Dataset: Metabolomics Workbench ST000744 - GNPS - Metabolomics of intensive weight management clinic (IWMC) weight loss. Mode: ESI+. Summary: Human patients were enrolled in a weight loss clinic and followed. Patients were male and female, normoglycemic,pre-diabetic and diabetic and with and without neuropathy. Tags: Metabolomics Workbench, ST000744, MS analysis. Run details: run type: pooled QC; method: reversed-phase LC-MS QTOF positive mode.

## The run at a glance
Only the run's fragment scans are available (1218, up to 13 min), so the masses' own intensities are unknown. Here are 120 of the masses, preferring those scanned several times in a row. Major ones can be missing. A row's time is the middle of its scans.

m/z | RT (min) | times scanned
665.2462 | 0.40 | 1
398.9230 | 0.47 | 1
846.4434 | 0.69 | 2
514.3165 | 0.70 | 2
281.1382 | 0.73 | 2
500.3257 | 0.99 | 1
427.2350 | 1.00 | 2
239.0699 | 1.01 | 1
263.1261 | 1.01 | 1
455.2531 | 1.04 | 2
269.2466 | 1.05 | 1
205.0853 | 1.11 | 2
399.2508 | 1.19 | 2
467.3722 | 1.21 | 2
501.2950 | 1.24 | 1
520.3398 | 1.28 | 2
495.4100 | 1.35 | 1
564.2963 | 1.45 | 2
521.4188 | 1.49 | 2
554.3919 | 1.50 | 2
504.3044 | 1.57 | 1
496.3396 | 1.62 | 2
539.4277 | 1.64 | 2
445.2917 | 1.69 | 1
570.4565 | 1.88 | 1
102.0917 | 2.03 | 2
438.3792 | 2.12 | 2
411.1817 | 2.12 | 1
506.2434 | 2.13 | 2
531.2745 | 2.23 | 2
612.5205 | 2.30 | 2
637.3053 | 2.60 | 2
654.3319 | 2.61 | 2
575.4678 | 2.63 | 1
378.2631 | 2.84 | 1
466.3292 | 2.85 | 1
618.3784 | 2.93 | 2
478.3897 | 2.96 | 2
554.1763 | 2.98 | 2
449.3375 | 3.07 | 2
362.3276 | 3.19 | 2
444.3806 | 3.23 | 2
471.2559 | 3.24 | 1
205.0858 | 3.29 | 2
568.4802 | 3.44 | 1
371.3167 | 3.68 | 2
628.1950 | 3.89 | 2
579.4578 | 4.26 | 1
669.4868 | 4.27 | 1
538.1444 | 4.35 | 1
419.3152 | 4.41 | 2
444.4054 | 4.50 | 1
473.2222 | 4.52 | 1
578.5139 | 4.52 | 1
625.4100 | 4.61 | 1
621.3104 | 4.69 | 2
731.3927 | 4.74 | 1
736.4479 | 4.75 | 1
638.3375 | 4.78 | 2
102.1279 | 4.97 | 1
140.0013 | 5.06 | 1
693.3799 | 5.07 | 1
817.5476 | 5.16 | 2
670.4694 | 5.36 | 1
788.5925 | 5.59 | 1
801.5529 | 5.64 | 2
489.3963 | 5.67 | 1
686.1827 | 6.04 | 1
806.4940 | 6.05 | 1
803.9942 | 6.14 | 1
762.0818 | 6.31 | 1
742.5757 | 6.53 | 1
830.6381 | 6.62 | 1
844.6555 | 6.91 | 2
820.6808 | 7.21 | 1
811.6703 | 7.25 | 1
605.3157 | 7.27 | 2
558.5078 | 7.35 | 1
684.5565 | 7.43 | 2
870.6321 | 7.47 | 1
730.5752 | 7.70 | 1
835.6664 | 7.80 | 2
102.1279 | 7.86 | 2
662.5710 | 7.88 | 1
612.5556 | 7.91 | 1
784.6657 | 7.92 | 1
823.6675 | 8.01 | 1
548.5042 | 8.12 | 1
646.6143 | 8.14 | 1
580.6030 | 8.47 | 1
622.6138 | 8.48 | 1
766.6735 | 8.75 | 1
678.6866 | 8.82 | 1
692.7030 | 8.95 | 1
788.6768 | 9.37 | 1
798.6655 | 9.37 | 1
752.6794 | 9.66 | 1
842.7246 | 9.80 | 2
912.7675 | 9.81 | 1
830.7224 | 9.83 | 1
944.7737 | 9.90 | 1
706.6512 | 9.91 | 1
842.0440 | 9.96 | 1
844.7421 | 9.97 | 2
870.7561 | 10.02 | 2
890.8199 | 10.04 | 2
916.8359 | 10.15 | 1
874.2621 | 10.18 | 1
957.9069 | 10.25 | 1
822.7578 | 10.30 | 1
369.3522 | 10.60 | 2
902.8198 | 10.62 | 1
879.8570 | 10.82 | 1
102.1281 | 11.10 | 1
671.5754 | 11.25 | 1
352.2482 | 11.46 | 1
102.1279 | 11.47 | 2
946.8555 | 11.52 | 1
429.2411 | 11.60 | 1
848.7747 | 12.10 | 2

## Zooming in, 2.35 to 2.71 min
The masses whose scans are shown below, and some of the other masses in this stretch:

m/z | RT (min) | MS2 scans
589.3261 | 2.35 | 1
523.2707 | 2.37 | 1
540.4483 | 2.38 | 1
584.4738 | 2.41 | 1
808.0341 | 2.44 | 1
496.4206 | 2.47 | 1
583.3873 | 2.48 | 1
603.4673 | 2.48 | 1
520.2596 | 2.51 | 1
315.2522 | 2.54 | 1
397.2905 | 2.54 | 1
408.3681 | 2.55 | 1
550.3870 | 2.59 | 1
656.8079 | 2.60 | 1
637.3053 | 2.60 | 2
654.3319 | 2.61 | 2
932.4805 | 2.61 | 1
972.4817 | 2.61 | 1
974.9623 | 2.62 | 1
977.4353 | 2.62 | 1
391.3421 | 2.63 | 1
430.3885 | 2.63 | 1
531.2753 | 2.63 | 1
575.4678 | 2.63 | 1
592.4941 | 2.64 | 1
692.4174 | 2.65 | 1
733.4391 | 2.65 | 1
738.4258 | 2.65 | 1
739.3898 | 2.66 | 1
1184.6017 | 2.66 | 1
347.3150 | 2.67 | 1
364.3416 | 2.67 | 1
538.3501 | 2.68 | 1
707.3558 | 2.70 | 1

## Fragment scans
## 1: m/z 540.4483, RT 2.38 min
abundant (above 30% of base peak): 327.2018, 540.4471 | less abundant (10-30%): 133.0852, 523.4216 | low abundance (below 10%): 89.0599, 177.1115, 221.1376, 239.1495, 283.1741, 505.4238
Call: Likely formula C28H58O8 ([M+NH4]+, ion C28H62NO8+).
Possible structures for C28H58O8 [M+NH4]+ (probability): 26% CCCCCCCCCCCCCCOCCOCCOCCOCCOCCOCCOCCO; 6% CCCCCCCCCCCCC(C)OCCOCCOCCOCCOCCOCCOCCO (in silico); 68% other
Annotated peaks: 540.4471: precursor; 523.4216: C28H59O8+; 327.2018: C14H31O8+

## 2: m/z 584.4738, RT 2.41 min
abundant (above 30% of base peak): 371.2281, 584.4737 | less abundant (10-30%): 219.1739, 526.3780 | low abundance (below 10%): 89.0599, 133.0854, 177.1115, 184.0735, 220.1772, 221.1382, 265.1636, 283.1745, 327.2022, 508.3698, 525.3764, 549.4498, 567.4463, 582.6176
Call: Tentatively CCCCCCCCCCCCCCOCCOCCOCCOCCOCCOCCOCCOCCO or a related isomer (C30H62O9, [M+NH4]+). Likely class: Organooxygen compounds.
Possible structures for C30H62O9 [M+NH4]+ (probability): 39% CCCCCCCCCCCCCCOCCOCCOCCOCCOCCOCCOCCOCCO; 5% CCCCCCCCCCCCC(C)OCCOCCOCCOCCOCCOCCOCCOCCO (in silico); 56% other
Annotated peaks: 584.4737: precursor; 567.4463: C30H63O9+; 371.2281: C16H35O9+; 327.2022: C14H31O8+; 221.1382: C10H21O5+; 219.1739: C15H23O+; 177.1115: C8H17O4+; 133.0854: C6H13O3+; 89.0599: C4H9O2+

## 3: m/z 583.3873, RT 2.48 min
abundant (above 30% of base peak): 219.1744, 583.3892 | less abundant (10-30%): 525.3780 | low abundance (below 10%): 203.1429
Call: Tentative composition C33H51N4O5+.
Possible structures for C33H47N3O5 [M+NH4]+ (probability): 46% CC(C)(C)c1cc(Cn2c(=O)[nH]c(=O)n(Cc3cc(C(C)(C)C)c(O)c(C(C)(C)C)c3)c2=O)cc(C(C)(C)C)c1O; 54% other
Annotated peaks: 583.3892: precursor; 525.3780: C31H49N4O3+; 219.1744: C15H23O+

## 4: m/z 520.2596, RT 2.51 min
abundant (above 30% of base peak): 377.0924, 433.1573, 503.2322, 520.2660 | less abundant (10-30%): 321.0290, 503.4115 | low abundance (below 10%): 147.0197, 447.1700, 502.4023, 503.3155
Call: Neutral losses: NH3 to 503.2322. Tentative formulas, best first: C33H34N3O3+ 0.59. The first would be C33H33N3O3 as [M+H]+. If C33H34N3O3+: fragments: 503.2322 C33H31N2O3+, 447.1700 C29H23N2O3+, 433.1573 C28H21N2O3+, 377.0924 C24H13N2O3+.

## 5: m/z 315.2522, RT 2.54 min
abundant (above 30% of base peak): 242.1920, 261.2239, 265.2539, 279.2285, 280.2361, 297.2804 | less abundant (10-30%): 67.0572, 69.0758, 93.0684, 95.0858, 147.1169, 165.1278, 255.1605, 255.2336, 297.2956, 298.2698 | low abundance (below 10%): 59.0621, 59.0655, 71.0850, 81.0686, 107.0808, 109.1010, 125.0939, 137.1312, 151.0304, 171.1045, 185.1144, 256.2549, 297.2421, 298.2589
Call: Tentative composition C18H35O4+.

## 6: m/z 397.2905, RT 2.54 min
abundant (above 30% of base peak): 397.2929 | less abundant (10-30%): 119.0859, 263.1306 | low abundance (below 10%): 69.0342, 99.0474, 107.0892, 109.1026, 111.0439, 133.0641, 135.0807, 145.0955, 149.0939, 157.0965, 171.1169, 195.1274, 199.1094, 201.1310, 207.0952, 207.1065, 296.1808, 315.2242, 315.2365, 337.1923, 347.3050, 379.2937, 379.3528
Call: Fragments with one fitting formula: 171.1169 C13H15+, 119.0859 C9H11+.

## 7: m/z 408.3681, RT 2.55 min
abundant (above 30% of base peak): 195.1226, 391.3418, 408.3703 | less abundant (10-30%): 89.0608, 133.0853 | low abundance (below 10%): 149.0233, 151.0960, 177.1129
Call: Tentatively 2-[2-[2-(2-tetradecoxyethoxy)ethoxy]ethoxy]ethanol, CCCCCCCCCCCCCCOCCOCCOCCOCCO or a related isomer (C22H46O5, [M+NH4]+). Likely class: Organooxygen compounds.
Annotated peaks: 408.3703: precursor; 391.3418: C22H47O5+; 195.1226: C8H19O5+; 151.0960: C6H15O4+

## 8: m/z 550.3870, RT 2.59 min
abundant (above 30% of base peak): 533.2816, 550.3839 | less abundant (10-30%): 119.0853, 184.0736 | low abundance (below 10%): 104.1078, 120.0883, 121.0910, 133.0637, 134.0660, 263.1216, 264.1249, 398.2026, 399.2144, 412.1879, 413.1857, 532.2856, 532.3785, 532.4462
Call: Ion formula C28H57NO7P+; adduct and structure open.

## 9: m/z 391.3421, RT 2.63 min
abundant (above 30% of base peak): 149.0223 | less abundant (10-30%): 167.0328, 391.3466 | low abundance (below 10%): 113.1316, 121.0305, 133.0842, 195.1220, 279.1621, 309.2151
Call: Elutes with scan 7, and together they fit one molecule, C22H46O5, as [M+NH4]+ there and [M+H]+ here. So this ion is probably C22H47O5+.

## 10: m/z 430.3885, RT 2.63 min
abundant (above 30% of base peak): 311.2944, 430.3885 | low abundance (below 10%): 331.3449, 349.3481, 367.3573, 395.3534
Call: Tentative composition C25H52NO4+. This scan alone may not settle the call.
Possible structures (probability): 6% 2-[2-[2-(methylamino)ethoxy]ethoxy]ethyl octadecanoate, CCCCCCCCCCCCCCCCCC(=O)OCCOCCOCCNC as [M+H]+; 4% bis(2-hydroxyethyl)-methyl-(2-octadecanoyloxyethyl)azanium, CCCCCCCCCCCCCCCCCC(=O)OCC[N+](C)(CCO)CCO as [M]+; 90% other
Annotated peaks: 430.3885: precursor; 395.3534: C25H47O3+; 367.3573: C24H47O2+; 311.2944: C20H39O2+

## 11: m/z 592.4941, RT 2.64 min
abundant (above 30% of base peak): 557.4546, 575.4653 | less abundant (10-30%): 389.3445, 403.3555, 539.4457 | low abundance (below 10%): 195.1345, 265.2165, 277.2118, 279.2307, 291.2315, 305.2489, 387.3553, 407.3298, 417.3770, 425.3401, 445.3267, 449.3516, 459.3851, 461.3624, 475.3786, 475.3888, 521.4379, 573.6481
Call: Likely formula C36H62O5 ([M+NH4]+, ion C36H66NO5+).
Annotated peaks: 575.4653: C36H63O5+; 557.4546: C36H61O4+; 539.4457: C36H59O3+; 521.4379: C36H57O2+; 461.3624: C29H49O4+; 403.3555: C27H47O2+; 279.2307: C18H31O2+; 265.2165: C17H29O2+

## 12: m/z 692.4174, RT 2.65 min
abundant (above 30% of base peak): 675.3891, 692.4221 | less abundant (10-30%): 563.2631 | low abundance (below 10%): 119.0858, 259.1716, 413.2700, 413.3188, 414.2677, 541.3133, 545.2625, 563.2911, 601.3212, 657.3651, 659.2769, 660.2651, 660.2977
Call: Neutral losses: NH3 to 675.3891. Fragments with one fitting formula: 119.0858 C9H11+. Tentative formulas, best first: C36H58N3O10+ 0.09.

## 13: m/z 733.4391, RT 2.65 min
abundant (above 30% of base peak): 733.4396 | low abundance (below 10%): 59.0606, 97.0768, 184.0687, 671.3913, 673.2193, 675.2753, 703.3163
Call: Fragments with one fitting formula: 97.0768 C5H9N2+, 59.0606 C2H7N2+.

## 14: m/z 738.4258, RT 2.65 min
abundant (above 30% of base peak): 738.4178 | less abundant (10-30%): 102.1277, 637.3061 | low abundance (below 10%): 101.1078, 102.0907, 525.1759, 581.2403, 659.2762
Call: Fragments with one fitting formula: 102.1277 C6H16N+, 101.1078 C5H13N2+.

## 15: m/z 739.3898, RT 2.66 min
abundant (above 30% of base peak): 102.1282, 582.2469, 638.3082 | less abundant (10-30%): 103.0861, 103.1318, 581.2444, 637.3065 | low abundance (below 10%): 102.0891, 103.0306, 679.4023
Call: Fragments with one fitting formula: 103.0861 C4H11N2O+, 102.1282 C6H16N+.

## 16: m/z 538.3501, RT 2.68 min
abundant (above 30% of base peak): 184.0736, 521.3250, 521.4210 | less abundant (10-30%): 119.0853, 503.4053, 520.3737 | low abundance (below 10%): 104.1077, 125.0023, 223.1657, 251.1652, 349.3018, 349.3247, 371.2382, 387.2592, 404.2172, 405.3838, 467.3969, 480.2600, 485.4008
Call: Neutral losses: NH3 to 521.3250. Fragments with one fitting formula: 119.0853 C9H11+.

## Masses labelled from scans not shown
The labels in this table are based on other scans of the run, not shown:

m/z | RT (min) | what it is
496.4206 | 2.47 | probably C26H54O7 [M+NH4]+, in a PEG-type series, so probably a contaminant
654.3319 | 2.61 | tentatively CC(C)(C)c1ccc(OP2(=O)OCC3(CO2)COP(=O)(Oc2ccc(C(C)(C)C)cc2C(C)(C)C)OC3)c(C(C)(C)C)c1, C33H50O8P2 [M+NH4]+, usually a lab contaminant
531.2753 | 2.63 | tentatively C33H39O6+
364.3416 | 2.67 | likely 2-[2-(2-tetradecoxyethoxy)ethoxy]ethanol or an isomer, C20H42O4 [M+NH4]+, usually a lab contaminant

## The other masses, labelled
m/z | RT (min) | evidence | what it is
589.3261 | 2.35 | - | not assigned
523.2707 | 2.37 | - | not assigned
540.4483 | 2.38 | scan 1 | probably C28H58O8 [M+NH4]+, in a PEG-type series, so probably a contaminant
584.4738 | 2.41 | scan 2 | tentatively CCCCCCCCCCCCCCOCCOCCOCCOCCOCCOCCOCCOCCO or an isomer, C30H62O9 [M+NH4]+, usually a lab contaminant
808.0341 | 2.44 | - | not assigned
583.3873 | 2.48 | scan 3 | tentatively C33H51N4O5+
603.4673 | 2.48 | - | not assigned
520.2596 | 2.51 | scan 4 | not assigned
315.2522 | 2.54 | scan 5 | tentatively C18H35O4+
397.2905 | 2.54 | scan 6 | not assigned
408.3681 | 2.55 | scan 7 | tentatively 2-[2-[2-(2-tetradecoxyethoxy)ethoxy]ethoxy]ethanol or an isomer, C22H46O5 [M+NH4]+, usually a lab contaminant
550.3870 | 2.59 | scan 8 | probably C28H57NO7P+
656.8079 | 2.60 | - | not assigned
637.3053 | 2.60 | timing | probably [M+H]+ of the molecule that gives 654.3319 (C33H50O8P2), usually a lab contaminant
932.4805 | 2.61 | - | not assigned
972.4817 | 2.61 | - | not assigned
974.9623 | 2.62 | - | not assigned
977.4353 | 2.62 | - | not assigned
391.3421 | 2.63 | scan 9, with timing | probably [M+H]+ of the molecule that gives 408.3681 (C22H46O5), usually a lab contaminant
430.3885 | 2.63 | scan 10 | tentatively C25H52NO4+
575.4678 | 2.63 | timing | probably [M+H]+ of the molecule that gives 592.4941 (C36H62O5)
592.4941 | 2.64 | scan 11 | probably C36H62O5 [M+NH4]+
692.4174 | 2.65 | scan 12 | not assigned
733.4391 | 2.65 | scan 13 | not assigned
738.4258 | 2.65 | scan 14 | not assigned
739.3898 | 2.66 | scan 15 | not assigned
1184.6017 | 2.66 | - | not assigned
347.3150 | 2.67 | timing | probably [M+H]+ of the molecule that gives 364.3416 (likely 2-[2-(2-tetradecoxyethoxy)ethoxy]ethanol or an isomer), usually a lab contaminant
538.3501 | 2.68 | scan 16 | not assigned
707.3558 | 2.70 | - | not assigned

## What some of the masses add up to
- At 2.55 min, 2 masses probably come from one molecule, tentatively 2-[2-[2-(2-tetradecoxyethoxy)ethoxy]ethoxy]ethanol or an isomer (C22H46O5), usually a lab contaminant: 408.3681 [M+NH4]+ and 391.3421 [M+H]+.
- At 2.61 min, 2 masses probably come from one molecule, tentatively CC(C)(C)c1ccc(OP2(=O)OCC3(CO2)COP(=O)(Oc2ccc(C(C)(C)C)cc2C(C)(C)C)OC3)c(C(C)(C)C)c1 (C33H50O8P2), usually a lab contaminant: 654.3319 [M+NH4]+ and 637.3053 [M+H]+.
- At 2.64 min, 2 masses probably come from one molecule, C36H62O5: 592.4941 [M+NH4]+ and 575.4678 [M+H]+.
- At 2.67 min, 2 masses probably come from one molecule, likely 2-[2-(2-tetradecoxyethoxy)ethoxy]ethanol or an isomer (C20H42O4), usually a lab contaminant: 364.3416 [M+NH4]+ and 347.3150 [M+H]+.